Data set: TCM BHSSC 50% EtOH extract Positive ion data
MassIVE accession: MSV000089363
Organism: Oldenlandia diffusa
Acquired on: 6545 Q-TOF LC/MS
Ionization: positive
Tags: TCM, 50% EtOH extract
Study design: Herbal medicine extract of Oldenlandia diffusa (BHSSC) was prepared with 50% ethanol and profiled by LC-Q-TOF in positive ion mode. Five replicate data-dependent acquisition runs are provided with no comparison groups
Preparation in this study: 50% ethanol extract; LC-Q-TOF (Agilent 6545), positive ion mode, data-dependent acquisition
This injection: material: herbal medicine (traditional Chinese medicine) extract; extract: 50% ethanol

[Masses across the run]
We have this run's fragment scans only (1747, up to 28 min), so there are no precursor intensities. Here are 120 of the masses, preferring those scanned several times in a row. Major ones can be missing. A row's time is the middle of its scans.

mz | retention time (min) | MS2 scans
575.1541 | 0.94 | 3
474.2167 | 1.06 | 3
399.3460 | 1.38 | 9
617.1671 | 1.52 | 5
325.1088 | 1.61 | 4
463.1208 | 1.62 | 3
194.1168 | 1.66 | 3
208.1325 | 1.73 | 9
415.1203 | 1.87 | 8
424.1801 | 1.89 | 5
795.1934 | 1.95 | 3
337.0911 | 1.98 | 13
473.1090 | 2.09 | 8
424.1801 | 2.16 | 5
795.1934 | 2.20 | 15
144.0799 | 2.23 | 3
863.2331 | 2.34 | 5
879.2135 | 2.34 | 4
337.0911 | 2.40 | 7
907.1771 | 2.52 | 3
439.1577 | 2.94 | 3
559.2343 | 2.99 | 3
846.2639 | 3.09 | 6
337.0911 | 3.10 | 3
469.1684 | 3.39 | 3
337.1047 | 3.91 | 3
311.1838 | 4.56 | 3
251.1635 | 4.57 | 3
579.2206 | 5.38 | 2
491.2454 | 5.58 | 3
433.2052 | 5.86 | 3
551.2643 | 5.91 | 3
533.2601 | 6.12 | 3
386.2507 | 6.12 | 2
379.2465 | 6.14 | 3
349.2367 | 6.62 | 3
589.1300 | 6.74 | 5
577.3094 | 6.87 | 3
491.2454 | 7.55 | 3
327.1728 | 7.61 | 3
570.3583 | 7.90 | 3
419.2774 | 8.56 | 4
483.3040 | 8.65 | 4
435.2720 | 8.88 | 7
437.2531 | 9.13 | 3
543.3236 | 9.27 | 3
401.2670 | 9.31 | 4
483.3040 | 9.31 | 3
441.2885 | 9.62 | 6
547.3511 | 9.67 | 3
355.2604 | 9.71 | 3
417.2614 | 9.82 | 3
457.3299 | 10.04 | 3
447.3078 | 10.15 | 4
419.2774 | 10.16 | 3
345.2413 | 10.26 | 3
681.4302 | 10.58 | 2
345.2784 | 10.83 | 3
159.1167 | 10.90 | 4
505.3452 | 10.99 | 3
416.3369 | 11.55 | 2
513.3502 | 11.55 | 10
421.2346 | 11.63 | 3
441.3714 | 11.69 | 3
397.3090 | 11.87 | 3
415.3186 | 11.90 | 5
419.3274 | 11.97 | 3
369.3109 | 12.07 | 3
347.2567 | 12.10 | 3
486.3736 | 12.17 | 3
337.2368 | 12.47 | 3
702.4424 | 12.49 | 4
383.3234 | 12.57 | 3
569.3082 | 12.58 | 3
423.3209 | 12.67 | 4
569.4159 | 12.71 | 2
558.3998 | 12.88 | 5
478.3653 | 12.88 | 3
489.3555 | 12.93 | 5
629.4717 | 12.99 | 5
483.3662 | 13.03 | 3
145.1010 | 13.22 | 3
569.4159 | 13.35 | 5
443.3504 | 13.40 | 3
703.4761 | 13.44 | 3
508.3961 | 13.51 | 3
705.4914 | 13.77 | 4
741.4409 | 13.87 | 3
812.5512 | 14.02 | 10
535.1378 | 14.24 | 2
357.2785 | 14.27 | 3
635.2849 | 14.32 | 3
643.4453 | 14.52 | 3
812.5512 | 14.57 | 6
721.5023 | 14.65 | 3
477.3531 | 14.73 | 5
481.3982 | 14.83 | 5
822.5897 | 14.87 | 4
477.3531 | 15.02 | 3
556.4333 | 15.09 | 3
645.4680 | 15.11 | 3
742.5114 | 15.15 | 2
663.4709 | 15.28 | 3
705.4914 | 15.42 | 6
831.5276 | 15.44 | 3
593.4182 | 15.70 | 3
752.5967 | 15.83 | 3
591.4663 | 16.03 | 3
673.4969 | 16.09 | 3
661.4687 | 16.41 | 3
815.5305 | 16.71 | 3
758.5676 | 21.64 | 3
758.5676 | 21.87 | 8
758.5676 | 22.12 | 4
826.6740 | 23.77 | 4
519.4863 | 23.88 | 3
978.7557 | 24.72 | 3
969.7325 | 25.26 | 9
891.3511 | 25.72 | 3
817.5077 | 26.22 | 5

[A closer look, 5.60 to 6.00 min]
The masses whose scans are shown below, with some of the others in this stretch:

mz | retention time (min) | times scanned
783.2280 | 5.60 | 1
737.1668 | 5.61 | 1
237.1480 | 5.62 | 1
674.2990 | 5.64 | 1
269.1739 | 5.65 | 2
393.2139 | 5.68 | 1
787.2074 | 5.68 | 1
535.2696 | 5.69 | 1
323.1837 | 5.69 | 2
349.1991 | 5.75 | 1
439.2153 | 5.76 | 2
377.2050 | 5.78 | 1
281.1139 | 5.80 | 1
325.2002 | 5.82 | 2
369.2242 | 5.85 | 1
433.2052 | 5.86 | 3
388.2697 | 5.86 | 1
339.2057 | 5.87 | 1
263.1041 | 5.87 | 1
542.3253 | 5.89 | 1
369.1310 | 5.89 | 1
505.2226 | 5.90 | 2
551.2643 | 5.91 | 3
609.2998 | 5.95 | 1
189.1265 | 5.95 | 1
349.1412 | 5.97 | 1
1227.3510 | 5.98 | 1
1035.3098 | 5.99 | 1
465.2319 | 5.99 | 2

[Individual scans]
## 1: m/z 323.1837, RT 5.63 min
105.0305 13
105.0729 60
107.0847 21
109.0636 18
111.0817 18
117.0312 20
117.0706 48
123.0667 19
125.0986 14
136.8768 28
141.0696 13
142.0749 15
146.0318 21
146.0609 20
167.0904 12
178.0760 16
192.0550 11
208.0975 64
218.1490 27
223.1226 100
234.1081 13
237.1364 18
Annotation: Tentative composition C18H27O5+. The call may need more than this one scan. Some main peaks are unassigned, so the spectrum may be mixed.

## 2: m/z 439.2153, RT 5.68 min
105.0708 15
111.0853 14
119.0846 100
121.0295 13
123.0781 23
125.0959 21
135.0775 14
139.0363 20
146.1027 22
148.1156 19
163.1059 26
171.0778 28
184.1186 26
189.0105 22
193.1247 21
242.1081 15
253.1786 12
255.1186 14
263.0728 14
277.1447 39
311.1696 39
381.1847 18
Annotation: Small ions: 163.1059 C6H15N2O3+. Formula candidates: C24H31N4O2S+ 0.09.

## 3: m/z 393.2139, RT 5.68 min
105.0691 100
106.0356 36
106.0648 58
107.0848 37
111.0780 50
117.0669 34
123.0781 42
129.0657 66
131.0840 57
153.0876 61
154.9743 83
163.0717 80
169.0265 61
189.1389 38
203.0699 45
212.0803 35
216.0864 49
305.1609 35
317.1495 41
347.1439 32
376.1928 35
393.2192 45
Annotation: Small ions: 106.0648 C7H8N+.

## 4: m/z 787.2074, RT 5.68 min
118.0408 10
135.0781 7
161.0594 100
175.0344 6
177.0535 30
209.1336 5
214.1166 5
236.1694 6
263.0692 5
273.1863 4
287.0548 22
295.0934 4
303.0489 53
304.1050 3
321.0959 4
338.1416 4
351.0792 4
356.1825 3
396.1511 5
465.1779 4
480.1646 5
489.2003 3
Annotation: Tentative composition C37H39O19+. (p = 0.72).
Peaks:
- m/z 303.0489 C15H11O7+
- m/z 287.0548 C15H11O6+
- m/z 273.1863 C18H25O2+
- m/z 263.0692 C17H11O3+
- m/z 177.0535 C10H9O3+
- m/z 161.0594 C10H9O2+

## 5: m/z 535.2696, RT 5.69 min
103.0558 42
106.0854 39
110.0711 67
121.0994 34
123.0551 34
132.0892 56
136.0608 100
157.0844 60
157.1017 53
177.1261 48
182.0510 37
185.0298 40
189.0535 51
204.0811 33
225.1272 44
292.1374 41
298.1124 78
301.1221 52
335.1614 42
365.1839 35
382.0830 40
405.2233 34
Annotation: Small ions: 157.1017 C12H13+, 106.0854 C4H12NO2+.

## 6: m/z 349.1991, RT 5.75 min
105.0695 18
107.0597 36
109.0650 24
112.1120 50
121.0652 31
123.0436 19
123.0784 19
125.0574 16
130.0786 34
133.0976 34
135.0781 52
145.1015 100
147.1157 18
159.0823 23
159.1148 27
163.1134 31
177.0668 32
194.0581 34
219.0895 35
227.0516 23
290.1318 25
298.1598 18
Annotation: Tentative composition C20H29O5+. Some main peaks are unassigned, so the spectrum may be mixed.

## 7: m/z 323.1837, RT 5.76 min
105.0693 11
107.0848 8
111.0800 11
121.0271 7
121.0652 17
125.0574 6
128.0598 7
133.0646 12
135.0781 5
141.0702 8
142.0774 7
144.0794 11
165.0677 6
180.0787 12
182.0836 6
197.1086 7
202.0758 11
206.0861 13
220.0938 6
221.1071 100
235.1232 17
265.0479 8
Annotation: Tentative composition C16H28NaO5+. The call may need more than this one scan. Some main peaks are unassigned, so the spectrum may be mixed.

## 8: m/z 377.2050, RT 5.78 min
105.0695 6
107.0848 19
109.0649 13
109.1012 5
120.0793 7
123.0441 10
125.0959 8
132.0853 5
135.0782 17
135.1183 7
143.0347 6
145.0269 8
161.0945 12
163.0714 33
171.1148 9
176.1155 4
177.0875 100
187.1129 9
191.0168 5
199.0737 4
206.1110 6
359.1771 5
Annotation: Small ions: 109.1012 C8H13+, 105.0695 C8H9+.

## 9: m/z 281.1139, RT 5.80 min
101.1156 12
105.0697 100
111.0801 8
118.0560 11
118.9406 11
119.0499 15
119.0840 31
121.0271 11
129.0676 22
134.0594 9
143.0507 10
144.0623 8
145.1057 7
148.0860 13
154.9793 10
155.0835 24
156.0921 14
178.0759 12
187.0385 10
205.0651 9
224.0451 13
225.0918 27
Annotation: Small ions: 105.0697 C8H9+.

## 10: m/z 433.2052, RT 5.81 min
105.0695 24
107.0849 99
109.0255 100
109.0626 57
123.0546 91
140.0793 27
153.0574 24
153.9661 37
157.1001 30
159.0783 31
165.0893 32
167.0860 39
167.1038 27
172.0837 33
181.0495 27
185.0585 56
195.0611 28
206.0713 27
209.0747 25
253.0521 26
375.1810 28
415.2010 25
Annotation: Small ions: 105.0695 C8H9+.

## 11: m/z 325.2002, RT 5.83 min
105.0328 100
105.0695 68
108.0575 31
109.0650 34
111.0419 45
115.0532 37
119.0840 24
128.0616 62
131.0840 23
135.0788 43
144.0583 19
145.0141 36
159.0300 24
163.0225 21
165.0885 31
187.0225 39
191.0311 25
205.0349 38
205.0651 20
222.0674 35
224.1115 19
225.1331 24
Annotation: Tentative composition C18H29O5+.

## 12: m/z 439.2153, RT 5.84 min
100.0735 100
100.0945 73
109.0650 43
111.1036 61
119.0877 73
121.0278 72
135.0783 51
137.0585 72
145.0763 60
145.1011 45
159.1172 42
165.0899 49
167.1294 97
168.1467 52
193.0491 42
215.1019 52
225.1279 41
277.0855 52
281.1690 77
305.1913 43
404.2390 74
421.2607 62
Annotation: Small ions: 159.1172 C12H15+, 145.1011 C11H13+.

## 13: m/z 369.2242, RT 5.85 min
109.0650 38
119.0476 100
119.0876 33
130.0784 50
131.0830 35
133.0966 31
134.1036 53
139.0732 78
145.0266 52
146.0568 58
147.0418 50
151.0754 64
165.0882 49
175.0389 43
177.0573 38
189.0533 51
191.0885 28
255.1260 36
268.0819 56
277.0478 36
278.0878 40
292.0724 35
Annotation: Tentative composition C20H33O6+. This ion alone may not settle the call. Some main peaks are unassigned, so the spectrum may be mixed.

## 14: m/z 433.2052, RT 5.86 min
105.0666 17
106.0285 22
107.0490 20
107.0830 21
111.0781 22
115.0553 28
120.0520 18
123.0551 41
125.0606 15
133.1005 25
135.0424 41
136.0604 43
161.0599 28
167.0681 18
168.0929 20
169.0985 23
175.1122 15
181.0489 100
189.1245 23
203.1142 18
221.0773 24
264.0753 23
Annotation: Small ions: 125.0606 C7H9O2+.

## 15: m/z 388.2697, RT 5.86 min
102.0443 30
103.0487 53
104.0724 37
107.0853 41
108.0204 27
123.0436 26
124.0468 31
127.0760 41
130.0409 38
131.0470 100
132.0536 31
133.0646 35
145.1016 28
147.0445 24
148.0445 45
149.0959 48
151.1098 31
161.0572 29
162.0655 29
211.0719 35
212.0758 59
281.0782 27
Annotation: Small ions: 145.1016 C11H13+, 127.0760 C7H11O2+, 107.0853 C8H11+, 103.0487 C3H7N2O2+.

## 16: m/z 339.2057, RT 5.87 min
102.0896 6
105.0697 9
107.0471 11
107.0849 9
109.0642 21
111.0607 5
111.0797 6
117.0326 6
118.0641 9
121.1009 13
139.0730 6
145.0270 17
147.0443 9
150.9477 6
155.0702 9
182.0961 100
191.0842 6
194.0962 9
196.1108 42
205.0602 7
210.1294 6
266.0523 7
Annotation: Likely formula C21H26N2O2 ([M+H]+, ion C21H27N2O2+). (p = 0.81).
Peaks:
- m/z 196.1108 C14H14N+
- m/z 194.0962 C14H12N+
- m/z 191.0842 C15H11+
- m/z 182.0961 C13H12N+
- m/z 147.0443 C9H7O2+
- m/z 145.0270 C9H5O2+
- m/z 118.0641 C8H8N+
- m/z 117.0326 C8H5O+
- m/z 111.0797 C7H11O+
- m/z 109.0642 C7H9O+
- m/z 107.0849 C8H11+
- m/z 105.0697 C8H9+
- m/z 102.0896 C5H12NO+

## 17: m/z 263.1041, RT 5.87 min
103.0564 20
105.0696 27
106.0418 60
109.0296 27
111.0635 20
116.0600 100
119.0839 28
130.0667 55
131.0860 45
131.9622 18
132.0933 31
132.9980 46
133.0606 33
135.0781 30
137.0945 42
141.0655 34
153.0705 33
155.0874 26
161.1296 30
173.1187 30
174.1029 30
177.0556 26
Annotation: Small ions: 131.0860 C10H11+, 105.0696 C8H9+.

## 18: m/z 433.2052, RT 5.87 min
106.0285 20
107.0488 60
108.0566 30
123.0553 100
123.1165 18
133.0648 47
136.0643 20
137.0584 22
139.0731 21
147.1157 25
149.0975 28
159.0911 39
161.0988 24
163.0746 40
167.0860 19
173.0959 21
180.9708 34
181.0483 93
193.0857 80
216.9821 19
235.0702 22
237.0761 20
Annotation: Small ions: 123.1165 C9H15+.

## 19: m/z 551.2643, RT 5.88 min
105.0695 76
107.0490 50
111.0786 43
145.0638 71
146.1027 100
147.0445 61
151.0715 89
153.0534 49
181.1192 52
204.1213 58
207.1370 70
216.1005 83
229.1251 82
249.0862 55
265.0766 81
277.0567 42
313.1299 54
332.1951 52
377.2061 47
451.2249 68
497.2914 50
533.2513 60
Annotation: Mass differences fit H2O to 533.2513. Small ions: 105.0695 C8H9+.

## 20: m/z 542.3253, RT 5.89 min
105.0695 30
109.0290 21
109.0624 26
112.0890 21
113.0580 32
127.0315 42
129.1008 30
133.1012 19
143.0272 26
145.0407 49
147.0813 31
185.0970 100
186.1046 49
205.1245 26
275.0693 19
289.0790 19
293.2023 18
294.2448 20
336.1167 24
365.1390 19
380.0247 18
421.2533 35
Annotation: Small ions: 109.0290 C6H5O2+, 105.0695 C8H9+.

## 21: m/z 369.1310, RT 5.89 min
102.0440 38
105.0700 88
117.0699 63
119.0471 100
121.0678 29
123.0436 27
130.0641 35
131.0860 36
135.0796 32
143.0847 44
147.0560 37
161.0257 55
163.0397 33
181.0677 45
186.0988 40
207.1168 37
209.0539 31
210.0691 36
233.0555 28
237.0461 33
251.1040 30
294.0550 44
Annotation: Small ions: 131.0860 C10H11+, 117.0699 C9H9+, 105.0700 C8H9+.

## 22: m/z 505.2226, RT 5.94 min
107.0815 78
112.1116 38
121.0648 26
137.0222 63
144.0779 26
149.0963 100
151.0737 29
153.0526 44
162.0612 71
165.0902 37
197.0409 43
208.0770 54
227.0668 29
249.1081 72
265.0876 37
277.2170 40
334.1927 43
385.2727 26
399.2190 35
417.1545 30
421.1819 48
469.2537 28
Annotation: Small ions: 112.1116 C7H14N+.

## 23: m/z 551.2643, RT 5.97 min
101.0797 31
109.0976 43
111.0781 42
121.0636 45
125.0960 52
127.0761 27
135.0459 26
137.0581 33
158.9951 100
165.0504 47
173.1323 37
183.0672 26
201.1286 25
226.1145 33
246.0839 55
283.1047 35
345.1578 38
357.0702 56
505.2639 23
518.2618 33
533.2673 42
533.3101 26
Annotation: Small ions: 173.1323 C13H17+, 127.0761 C7H11O2+.

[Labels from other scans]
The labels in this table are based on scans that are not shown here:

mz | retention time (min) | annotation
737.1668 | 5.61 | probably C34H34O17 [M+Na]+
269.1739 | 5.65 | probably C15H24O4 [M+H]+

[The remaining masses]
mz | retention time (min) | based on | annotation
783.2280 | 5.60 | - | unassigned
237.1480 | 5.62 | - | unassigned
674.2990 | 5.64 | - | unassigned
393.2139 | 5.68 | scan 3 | unassigned
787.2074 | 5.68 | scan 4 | tentatively C37H39O19+
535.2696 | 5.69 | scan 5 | unassigned
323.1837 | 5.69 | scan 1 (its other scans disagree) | tentatively C18H27O5+ (the spectrum may be mixed)
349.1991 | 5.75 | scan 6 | tentatively C20H29O5+ (the spectrum may be mixed)
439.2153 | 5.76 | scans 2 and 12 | unassigned
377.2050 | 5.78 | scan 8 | unassigned
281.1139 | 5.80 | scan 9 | unassigned
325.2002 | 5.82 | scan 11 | tentatively C18H29O5+
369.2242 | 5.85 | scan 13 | tentatively C20H33O6+ (the spectrum may be mixed)
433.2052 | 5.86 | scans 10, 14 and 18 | unassigned
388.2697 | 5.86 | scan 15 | unassigned
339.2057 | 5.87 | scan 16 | probably C21H26N2O2 [M+H]+
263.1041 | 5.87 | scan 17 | unassigned
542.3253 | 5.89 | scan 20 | unassigned
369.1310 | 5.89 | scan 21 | unassigned
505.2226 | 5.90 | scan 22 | unassigned
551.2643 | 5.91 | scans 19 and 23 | unassigned
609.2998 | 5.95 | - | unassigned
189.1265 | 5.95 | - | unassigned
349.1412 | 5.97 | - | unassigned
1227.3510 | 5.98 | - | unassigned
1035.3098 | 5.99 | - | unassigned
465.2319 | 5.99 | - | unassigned